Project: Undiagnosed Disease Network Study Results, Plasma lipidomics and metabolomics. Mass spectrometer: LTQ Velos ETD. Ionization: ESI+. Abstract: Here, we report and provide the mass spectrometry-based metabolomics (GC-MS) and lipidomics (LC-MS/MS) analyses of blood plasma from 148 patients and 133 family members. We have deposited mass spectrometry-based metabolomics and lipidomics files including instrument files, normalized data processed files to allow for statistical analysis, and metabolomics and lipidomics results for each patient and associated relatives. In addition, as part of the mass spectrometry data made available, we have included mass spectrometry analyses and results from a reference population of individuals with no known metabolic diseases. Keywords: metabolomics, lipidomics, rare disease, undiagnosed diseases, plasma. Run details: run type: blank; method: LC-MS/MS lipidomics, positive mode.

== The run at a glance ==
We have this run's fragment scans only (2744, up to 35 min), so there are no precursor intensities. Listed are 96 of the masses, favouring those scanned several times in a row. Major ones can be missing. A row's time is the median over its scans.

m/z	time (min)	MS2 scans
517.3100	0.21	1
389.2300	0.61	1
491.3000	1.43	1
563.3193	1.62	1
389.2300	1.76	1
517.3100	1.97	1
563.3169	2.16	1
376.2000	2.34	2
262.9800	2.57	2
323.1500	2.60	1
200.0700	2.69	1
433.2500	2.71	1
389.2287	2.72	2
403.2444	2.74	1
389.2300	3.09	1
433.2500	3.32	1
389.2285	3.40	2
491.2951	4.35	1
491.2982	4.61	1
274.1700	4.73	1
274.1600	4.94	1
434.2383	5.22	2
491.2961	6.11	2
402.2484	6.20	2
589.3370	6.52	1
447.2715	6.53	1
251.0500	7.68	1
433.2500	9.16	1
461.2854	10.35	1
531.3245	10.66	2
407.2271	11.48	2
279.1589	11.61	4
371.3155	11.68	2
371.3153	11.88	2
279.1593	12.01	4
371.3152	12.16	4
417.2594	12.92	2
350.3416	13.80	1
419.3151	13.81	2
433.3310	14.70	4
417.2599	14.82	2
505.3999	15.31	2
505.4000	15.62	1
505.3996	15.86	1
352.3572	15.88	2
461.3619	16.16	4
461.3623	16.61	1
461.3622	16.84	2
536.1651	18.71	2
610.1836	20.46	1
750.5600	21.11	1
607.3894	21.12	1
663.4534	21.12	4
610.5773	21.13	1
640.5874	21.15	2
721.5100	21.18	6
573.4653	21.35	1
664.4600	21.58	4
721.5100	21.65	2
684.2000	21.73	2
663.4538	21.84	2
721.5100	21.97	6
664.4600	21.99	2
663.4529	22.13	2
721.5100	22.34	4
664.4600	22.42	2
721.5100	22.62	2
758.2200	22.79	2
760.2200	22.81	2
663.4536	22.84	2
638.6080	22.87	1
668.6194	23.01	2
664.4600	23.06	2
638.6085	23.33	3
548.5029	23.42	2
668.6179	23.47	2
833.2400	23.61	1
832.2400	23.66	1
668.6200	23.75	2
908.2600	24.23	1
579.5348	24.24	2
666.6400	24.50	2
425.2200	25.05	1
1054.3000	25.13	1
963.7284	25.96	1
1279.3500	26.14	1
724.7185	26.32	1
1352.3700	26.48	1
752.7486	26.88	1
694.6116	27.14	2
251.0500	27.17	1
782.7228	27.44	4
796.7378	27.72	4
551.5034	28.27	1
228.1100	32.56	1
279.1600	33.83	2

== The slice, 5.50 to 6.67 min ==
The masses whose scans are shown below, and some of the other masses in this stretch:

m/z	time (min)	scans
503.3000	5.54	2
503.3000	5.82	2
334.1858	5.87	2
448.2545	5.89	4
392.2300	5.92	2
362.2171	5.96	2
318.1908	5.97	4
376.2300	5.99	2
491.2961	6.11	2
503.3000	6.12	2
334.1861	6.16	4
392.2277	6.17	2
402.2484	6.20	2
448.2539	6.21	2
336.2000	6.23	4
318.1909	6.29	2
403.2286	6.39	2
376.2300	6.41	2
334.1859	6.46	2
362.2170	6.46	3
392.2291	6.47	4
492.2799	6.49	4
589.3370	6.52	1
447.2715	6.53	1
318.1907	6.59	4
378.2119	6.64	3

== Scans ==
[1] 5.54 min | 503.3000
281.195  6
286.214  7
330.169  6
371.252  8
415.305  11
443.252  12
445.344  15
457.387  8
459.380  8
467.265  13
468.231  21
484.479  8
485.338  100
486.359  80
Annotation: Tentative composition C29H43O7+. This scan alone may not settle the call. Much of the strong signal is not assigned to this ion.

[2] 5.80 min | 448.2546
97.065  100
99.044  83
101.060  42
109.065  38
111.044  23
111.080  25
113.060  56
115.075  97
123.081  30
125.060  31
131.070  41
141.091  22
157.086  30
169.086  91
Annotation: Tentative composition C21H38NO9+. Estimated probability 0.59.
Annotated peaks:
- 97.065 C6H9O+
- 99.044 C5H7O2+
- 101.060 C5H9O2+
- 109.065 C7H9O+
- 111.044 C6H7O2+
- 111.080 C7H11O+
- 113.060 C6H9O2+
- 115.075 C6H11O2+
- 123.081 C8H11O+
- 125.060 C7H9O2+
- 131.070 C6H11O3+
- 141.091 C8H13O2+
- 157.086 C8H13O3+
- 169.086 C9H13O3+

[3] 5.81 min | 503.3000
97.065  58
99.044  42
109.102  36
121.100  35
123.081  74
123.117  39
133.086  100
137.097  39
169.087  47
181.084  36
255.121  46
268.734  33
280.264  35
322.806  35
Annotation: Ion formula C29H43O7+; adduct and structure open.

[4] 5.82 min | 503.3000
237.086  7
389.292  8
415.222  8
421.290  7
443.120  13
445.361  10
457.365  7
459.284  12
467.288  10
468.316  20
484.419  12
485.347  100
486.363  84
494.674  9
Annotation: Ion formula C29H43O7+; adduct and structure open. This scan alone may not settle the call. Much of the strong signal is not assigned to this ion.

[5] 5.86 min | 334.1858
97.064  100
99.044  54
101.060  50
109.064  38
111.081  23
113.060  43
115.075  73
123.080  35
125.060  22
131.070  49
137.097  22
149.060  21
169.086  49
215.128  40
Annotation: Ion C15H28NO7+, likely [M+NH4]+ of C15H24O7; structure open. This scan alone may not settle the call. Estimated probability 0.75.
Annotated peaks:
- 97.064 C6H9O+
- 99.044 C5H7O2+
- 101.060 C5H9O2+
- 109.064 C7H9O+
- 111.081 C7H11O+
- 113.060 C6H9O2+
- 115.075 C6H11O2+
- 123.080 C8H11O+
- 125.060 C7H9O2+
- 131.070 C6H11O3+
- 137.097 C9H13O+
- 149.060 C9H9O2+
- 169.086 C9H13O3+
- 215.128 C11H19O4+

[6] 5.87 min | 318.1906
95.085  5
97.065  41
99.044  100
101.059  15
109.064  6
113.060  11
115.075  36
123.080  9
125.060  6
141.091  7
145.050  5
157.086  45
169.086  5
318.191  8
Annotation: Ion C15H28NO6+, likely [M+NH4]+ of C15H24O6; structure open. Estimated probability 0.87.
Annotated peaks:
- 95.085 C7H11+
- 97.065 C6H9O+
- 99.044 C5H7O2+
- 101.059 C5H9O2+
- 109.064 C7H9O+
- 113.060 C6H9O2+
- 115.075 C6H11O2+
- 123.080 C8H11O+
- 125.060 C7H9O2+
- 141.091 C8H13O2+
- 145.050 C6H9O4+
- 157.086 C8H13O3+
- 169.086 C9H13O3+
- 318.191 C15H28NO6+ precursor
Structure candidates for C15H24O6 [M+NH4]+, most likely first:
- 11% CC=COC1C(C2COC(C)(C)O2)OC2OC(C)(C)OC21
- 89% none of these

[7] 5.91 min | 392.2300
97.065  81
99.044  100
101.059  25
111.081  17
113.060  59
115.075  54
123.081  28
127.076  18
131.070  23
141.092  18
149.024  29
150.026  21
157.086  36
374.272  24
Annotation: By mass alone: 157.086 C8H13O3+, 131.070 C6H11O3+, 123.081 C8H11O+, 115.075 C6H11O2+, 113.060 C6H9O2+, 111.081 C7H11O+, 101.059 C5H9O2+, 99.044 C5H7O2+, 97.065 C6H9O+. Formula: undetermined. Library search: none.

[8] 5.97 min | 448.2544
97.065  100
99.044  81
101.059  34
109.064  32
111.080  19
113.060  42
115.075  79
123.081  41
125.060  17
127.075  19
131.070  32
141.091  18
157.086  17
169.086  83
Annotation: Tentative composition C21H38NO9+. Estimated probability 0.59.
Annotated peaks:
- 97.065 C6H9O+
- 99.044 C5H7O2+
- 101.059 C5H9O2+
- 109.064 C7H9O+
- 111.080 C7H11O+
- 113.060 C6H9O2+
- 115.075 C6H11O2+
- 123.081 C8H11O+
- 125.060 C7H9O2+
- 127.075 C7H11O2+
- 131.070 C6H11O3+
- 141.091 C8H13O2+
- 157.086 C8H13O3+
- 169.086 C9H13O3+

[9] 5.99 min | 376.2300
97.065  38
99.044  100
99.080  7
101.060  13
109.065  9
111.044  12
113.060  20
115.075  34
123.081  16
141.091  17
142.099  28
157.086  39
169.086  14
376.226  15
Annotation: Candidate ion formulas, none certain: C16H35NNaO7+ 0.67. The first would be C16H35NO7 as [M+Na]+. Assuming C16H35NNaO7+: assigned product ions: 169.086 C9H13O3+, 157.086 C8H13O3+, 141.091 C8H13O2+, 123.081 C8H11O+, 115.075 C6H11O2+, 113.060 C6H9O2+, 111.044 C6H7O2+, 109.065 C7H9O+, 101.060 C5H9O2+, 99.080 C6H11O+, 99.044 C5H7O2+, 97.065 C6H9O+. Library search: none.

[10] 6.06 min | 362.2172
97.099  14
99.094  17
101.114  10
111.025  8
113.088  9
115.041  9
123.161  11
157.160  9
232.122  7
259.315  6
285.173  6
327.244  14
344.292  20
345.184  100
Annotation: Ion formula C17H32NO7+; adduct and structure open. This scan alone may not settle the call. Much of the strong signal is not assigned to this ion.

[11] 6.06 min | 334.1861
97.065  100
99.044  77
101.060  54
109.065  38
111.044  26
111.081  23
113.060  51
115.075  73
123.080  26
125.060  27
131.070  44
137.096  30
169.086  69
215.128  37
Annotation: Ion C15H28NO7+, likely [M+NH4]+ of C15H24O7; structure open. This scan alone may not settle the call. Estimated probability 0.75.
Annotated peaks:
- 97.065 C6H9O+
- 99.044 C5H7O2+
- 101.060 C5H9O2+
- 109.065 C7H9O+
- 111.044 C6H7O2+
- 111.081 C7H11O+
- 113.060 C6H9O2+
- 115.075 C6H11O2+
- 123.080 C8H11O+
- 125.060 C7H9O2+
- 131.070 C6H11O3+
- 137.096 C9H13O+
- 169.086 C9H13O3+
- 215.128 C11H19O4+

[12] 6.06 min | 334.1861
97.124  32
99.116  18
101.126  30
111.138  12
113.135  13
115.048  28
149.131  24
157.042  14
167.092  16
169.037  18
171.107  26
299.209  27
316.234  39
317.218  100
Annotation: Ion formula C15H28NO7+; adduct and structure open. This scan alone may not settle the call. Much of the strong signal is not assigned to this ion.

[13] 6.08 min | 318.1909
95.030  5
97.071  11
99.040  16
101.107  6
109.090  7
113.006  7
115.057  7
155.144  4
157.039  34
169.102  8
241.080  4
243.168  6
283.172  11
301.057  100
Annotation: Ion formula C15H28NO6+; adduct and structure open. This scan alone may not settle the call. Much of the strong signal is not assigned to this ion.

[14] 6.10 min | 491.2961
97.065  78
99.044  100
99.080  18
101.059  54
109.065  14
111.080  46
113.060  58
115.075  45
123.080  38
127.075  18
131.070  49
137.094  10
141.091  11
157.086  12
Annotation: Tentative composition C23H43N2O9+. Estimated probability 0.57.
Annotated peaks:
- 97.065 C6H9O+
- 99.044 C5H7O2+
- 99.080 C6H11O+
- 101.059 C5H9O2+
- 109.065 C7H9O+
- 111.080 C7H11O+
- 113.060 C6H9O2+
- 115.075 C6H11O2+
- 123.080 C8H11O+
- 127.075 C7H11O2+
- 131.070 C6H11O3+
- 141.091 C8H13O2+
- 157.086 C8H13O3+
Structure candidates for C23H39NO9 [M+NH4]+, most likely first:
- 10% C=C1CC(OC)(C(O)C(=O)NC2OCOC3C2OC(CCO)C(C)(C)C3OC)OC(C)C1C
- 90% none of these

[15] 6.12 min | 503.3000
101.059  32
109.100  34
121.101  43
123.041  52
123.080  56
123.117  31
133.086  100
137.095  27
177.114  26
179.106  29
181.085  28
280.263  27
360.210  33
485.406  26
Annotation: Tentative composition C29H43O7+. Estimated probability 0.90.
Annotated peaks:
- 101.059 C5H9O2+
- 109.100 C8H13+
- 121.101 C9H13+
- 123.080 C8H11O+
- 123.117 C9H15+

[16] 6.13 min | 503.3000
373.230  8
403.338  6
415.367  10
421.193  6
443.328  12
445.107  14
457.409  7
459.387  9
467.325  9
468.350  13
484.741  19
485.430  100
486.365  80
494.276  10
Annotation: Tentative composition C29H43O7+. This scan alone may not settle the call. Much of the strong signal is not assigned to this ion.

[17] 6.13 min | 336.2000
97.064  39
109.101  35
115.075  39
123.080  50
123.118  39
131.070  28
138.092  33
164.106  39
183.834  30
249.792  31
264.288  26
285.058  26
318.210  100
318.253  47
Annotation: By mass alone: 123.080 C8H11O+, 109.101 C8H13+, 97.064 C6H9O+. Formula: undetermined. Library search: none.

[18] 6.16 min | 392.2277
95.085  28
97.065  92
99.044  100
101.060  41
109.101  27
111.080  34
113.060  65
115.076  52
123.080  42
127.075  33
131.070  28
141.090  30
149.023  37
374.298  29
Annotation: Tentative composition C18H34NO8+. Estimated probability 0.64.
Annotated peaks:
- 95.085 C7H11+
- 97.065 C6H9O+
- 99.044 C5H7O2+
- 101.060 C5H9O2+
- 109.101 C8H13+
- 111.080 C7H11O+
- 113.060 C6H9O2+
- 115.076 C6H11O2+
- 123.080 C8H11O+
- 127.075 C7H11O2+
- 131.070 C6H11O3+
- 141.090 C8H13O2+
- 149.023 C8H5O3+

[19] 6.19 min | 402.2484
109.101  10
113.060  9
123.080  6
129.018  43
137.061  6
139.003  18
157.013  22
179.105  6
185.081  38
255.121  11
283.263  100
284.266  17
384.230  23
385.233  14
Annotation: By mass alone: 129.018 C5H5O4+, 123.080 C8H11O+, 109.101 C8H13+. Formula: undetermined. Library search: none.

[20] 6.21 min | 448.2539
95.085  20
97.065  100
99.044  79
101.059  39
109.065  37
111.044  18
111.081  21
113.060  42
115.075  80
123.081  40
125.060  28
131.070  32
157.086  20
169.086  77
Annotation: Tentative composition C21H38NO9+. Estimated probability 0.59.
Annotated peaks:
- 95.085 C7H11+
- 97.065 C6H9O+
- 99.044 C5H7O2+
- 101.059 C5H9O2+
- 109.065 C7H9O+
- 111.044 C6H7O2+
- 111.081 C7H11O+
- 113.060 C6H9O2+
- 115.075 C6H11O2+
- 123.081 C8H11O+
- 125.060 C7H9O2+
- 131.070 C6H11O3+
- 157.086 C8H13O3+
- 169.086 C9H13O3+

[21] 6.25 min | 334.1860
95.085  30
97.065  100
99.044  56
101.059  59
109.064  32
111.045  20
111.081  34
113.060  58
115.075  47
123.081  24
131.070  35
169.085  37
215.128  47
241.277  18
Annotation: Ion C15H28NO7+, likely [M+NH4]+ of C15H24O7; structure open. This scan alone may not settle the call. Estimated probability 0.75.
Annotated peaks:
- 95.085 C7H11+
- 97.065 C6H9O+
- 99.044 C5H7O2+
- 101.059 C5H9O2+
- 109.064 C7H9O+
- 111.045 C6H7O2+
- 111.081 C7H11O+
- 113.060 C6H9O2+
- 115.075 C6H11O2+
- 123.081 C8H11O+
- 131.070 C6H11O3+
- 169.085 C9H13O3+
- 215.128 C11H19O4+

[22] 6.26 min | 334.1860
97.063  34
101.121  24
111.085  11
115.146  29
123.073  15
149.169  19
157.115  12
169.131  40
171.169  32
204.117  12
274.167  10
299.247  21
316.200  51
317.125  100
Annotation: Ion formula C15H28NO7+; adduct and structure open. This scan alone may not settle the call. Much of the strong signal is not assigned to this ion.

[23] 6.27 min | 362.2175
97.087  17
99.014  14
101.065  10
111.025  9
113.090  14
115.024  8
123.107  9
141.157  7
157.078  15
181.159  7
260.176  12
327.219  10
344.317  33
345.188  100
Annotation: Ion formula C17H32NO7+; adduct and structure open. This scan alone may not settle the call.

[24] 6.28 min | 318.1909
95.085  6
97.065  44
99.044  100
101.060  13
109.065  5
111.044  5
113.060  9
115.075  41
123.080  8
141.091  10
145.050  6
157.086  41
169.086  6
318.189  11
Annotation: Ion C15H28NO6+, likely [M+NH4]+ of C15H24O6; structure open. Estimated probability 0.87.
Annotated peaks:
- 95.085 C7H11+
- 97.065 C6H9O+
- 99.044 C5H7O2+
- 101.060 C5H9O2+
- 109.065 C7H9O+
- 111.044 C6H7O2+
- 113.060 C6H9O2+
- 115.075 C6H11O2+
- 123.080 C8H11O+
- 141.091 C8H13O2+
- 145.050 C6H9O4+
- 157.086 C8H13O3+
- 169.086 C9H13O3+
- 318.189 C15H28NO6+ precursor
Structure candidates for C15H24O6 [M+NH4]+, most likely first:
- 11% CC=COC1C(C2COC(C)(C)O2)OC2OC(C)(C)OC21
- 89% none of these

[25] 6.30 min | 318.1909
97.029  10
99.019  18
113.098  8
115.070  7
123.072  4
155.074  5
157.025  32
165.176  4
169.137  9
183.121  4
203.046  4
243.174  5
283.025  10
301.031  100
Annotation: Ion formula C15H28NO6+; adduct and structure open. This scan alone may not settle the call. Much of the strong signal is not assigned to this ion.

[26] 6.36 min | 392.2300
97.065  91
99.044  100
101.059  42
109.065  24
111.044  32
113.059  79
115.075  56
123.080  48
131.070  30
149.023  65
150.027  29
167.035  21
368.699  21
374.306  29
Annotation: By mass alone: 131.070 C6H11O3+, 123.080 C8H11O+, 115.075 C6H11O2+, 113.059 C6H9O2+, 111.044 C6H7O2+, 109.065 C7H9O+, 101.059 C5H9O2+, 99.044 C5H7O2+, 97.065 C6H9O+. Formula: undetermined. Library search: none.

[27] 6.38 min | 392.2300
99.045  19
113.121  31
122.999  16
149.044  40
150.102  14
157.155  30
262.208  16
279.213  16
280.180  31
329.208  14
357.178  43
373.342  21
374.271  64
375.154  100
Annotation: By mass alone: 150.102 C8H12N3+, 149.044 C5H9O5+. Formula: undetermined. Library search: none.

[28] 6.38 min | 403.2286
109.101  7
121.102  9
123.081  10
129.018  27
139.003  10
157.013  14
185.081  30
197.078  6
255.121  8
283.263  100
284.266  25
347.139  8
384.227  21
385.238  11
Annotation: By mass alone: 157.013 C6H5O5+, 129.018 C5H5O4+, 123.081 C8H11O+, 121.102 C9H13+, 109.101 C8H13+. Formula: undetermined. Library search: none.

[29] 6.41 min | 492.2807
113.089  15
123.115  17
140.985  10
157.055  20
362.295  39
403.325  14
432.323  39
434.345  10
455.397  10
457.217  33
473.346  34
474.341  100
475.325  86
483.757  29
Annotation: Ion formula C23H42NO10+; adduct and structure open. This scan alone may not settle the call. Much of the strong signal is not assigned to this ion.

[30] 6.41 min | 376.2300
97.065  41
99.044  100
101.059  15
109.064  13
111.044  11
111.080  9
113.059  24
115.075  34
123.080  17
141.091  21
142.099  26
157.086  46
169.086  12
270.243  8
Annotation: Candidate ion formulas, none certain: C16H35NNaO7+ 0.66. The first would be C16H35NO7 as [M+Na]+. Assuming C16H35NNaO7+: fragment formulas: 169.086 C9H13O3+, 157.086 C8H13O3+, 141.091 C8H13O2+, 123.080 C8H11O+, 115.075 C6H11O2+, 113.059 C6H9O2+, 111.080 C7H11O+, 111.044 C6H7O2+, 109.064 C7H9O+, 101.059 C5H9O2+, 99.044 C5H7O2+, 97.065 C6H9O+. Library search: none.

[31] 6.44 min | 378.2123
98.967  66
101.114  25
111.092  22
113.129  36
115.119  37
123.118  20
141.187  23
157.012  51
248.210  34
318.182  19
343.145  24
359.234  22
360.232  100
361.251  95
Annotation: By mass alone: 111.092 C6H11N2+. Formula: undetermined. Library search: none.

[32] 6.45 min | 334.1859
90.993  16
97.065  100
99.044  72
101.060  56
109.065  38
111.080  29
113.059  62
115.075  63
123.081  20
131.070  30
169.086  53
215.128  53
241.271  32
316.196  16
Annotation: Ion C15H28NO7+, likely [M+NH4]+ of C15H24O7; structure open. This scan alone may not settle the call. Estimated probability 0.75.
Annotated peaks:
- 97.065 C6H9O+
- 99.044 C5H7O2+
- 101.060 C5H9O2+
- 109.065 C7H9O+
- 111.080 C7H11O+
- 113.059 C6H9O2+
- 115.075 C6H11O2+
- 123.081 C8H11O+
- 131.070 C6H11O3+
- 169.086 C9H13O3+
- 215.128 C11H19O4+

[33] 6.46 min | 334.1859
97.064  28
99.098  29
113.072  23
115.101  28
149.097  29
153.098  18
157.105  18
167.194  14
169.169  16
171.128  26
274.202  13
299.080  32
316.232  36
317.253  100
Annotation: Ion formula C15H28NO7+; adduct and structure open. This scan alone may not settle the call. Much of the strong signal is not assigned to this ion.

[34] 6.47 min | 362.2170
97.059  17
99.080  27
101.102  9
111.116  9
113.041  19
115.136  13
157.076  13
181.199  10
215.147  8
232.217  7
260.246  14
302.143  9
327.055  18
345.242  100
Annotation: Ion formula C17H32NO7+; adduct and structure open. This scan alone may not settle the call. Much of the strong signal is not assigned to this ion.

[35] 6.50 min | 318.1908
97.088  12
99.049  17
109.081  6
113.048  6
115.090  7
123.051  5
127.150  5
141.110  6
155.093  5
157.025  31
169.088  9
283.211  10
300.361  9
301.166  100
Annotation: Tentative composition C15H28NO6+.

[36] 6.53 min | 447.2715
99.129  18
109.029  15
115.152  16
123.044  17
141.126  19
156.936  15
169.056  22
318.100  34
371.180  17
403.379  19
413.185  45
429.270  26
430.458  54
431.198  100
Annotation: By mass alone: 123.044 C7H7O2+, 109.029 C6H5O2+. Formula: undetermined. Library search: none.

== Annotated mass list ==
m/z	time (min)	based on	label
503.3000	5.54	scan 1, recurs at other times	tentatively C29H43O7+ (the spectrum may be mixed) (perhaps background, or a peak's tail)
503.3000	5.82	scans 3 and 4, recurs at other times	probably C29H43O7+ (perhaps background, or a peak's tail)
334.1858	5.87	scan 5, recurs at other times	probably C15H24O7 [M+NH4]+ (perhaps background, or a peak's tail)
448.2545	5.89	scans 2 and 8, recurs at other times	tentatively C21H38NO9+ (perhaps background, or a peak's tail)
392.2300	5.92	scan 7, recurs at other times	unassigned (perhaps background, or a peak's tail)
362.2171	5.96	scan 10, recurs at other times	probably C17H32NO7+ (the spectrum may be mixed) (perhaps background, or a peak's tail)
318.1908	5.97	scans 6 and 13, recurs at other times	probably C15H24O6 [M+NH4]+ (perhaps background, or a peak's tail)
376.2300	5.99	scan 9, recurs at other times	unassigned (perhaps background, or a peak's tail)
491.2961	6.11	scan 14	tentatively C23H43N2O9+
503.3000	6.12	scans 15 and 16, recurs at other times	tentatively C29H43O7+ (perhaps background, or a peak's tail)
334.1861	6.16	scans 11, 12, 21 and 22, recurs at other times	probably C15H24O7 [M+NH4]+ (perhaps background, or a peak's tail)
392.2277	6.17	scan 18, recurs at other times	tentatively C18H34NO8+ (perhaps background, or a peak's tail)
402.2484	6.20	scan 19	unassigned
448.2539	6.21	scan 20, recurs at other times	tentatively C21H38NO9+ (perhaps background, or a peak's tail)
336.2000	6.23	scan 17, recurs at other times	unassigned (perhaps background, or a peak's tail)
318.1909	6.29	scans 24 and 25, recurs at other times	probably C15H24O6 [M+NH4]+ (perhaps background, or a peak's tail)
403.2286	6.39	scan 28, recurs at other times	unassigned (perhaps background, or a peak's tail)
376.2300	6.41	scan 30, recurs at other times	unassigned (perhaps background, or a peak's tail)
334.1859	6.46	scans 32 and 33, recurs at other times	probably C15H24O7 [M+NH4]+ (perhaps background, or a peak's tail)
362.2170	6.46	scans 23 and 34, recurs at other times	probably C17H32NO7+ (perhaps background, or a peak's tail)
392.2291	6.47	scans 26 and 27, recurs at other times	unassigned (perhaps background, or a peak's tail)
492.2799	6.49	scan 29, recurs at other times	probably C23H42NO10+ (the spectrum may be mixed) (perhaps background, or a peak's tail)
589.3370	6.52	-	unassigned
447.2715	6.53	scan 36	unassigned
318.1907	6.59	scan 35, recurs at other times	tentatively C15H28NO6+ (perhaps background, or a peak's tail)
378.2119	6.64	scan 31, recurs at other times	unassigned (perhaps background, or a peak's tail)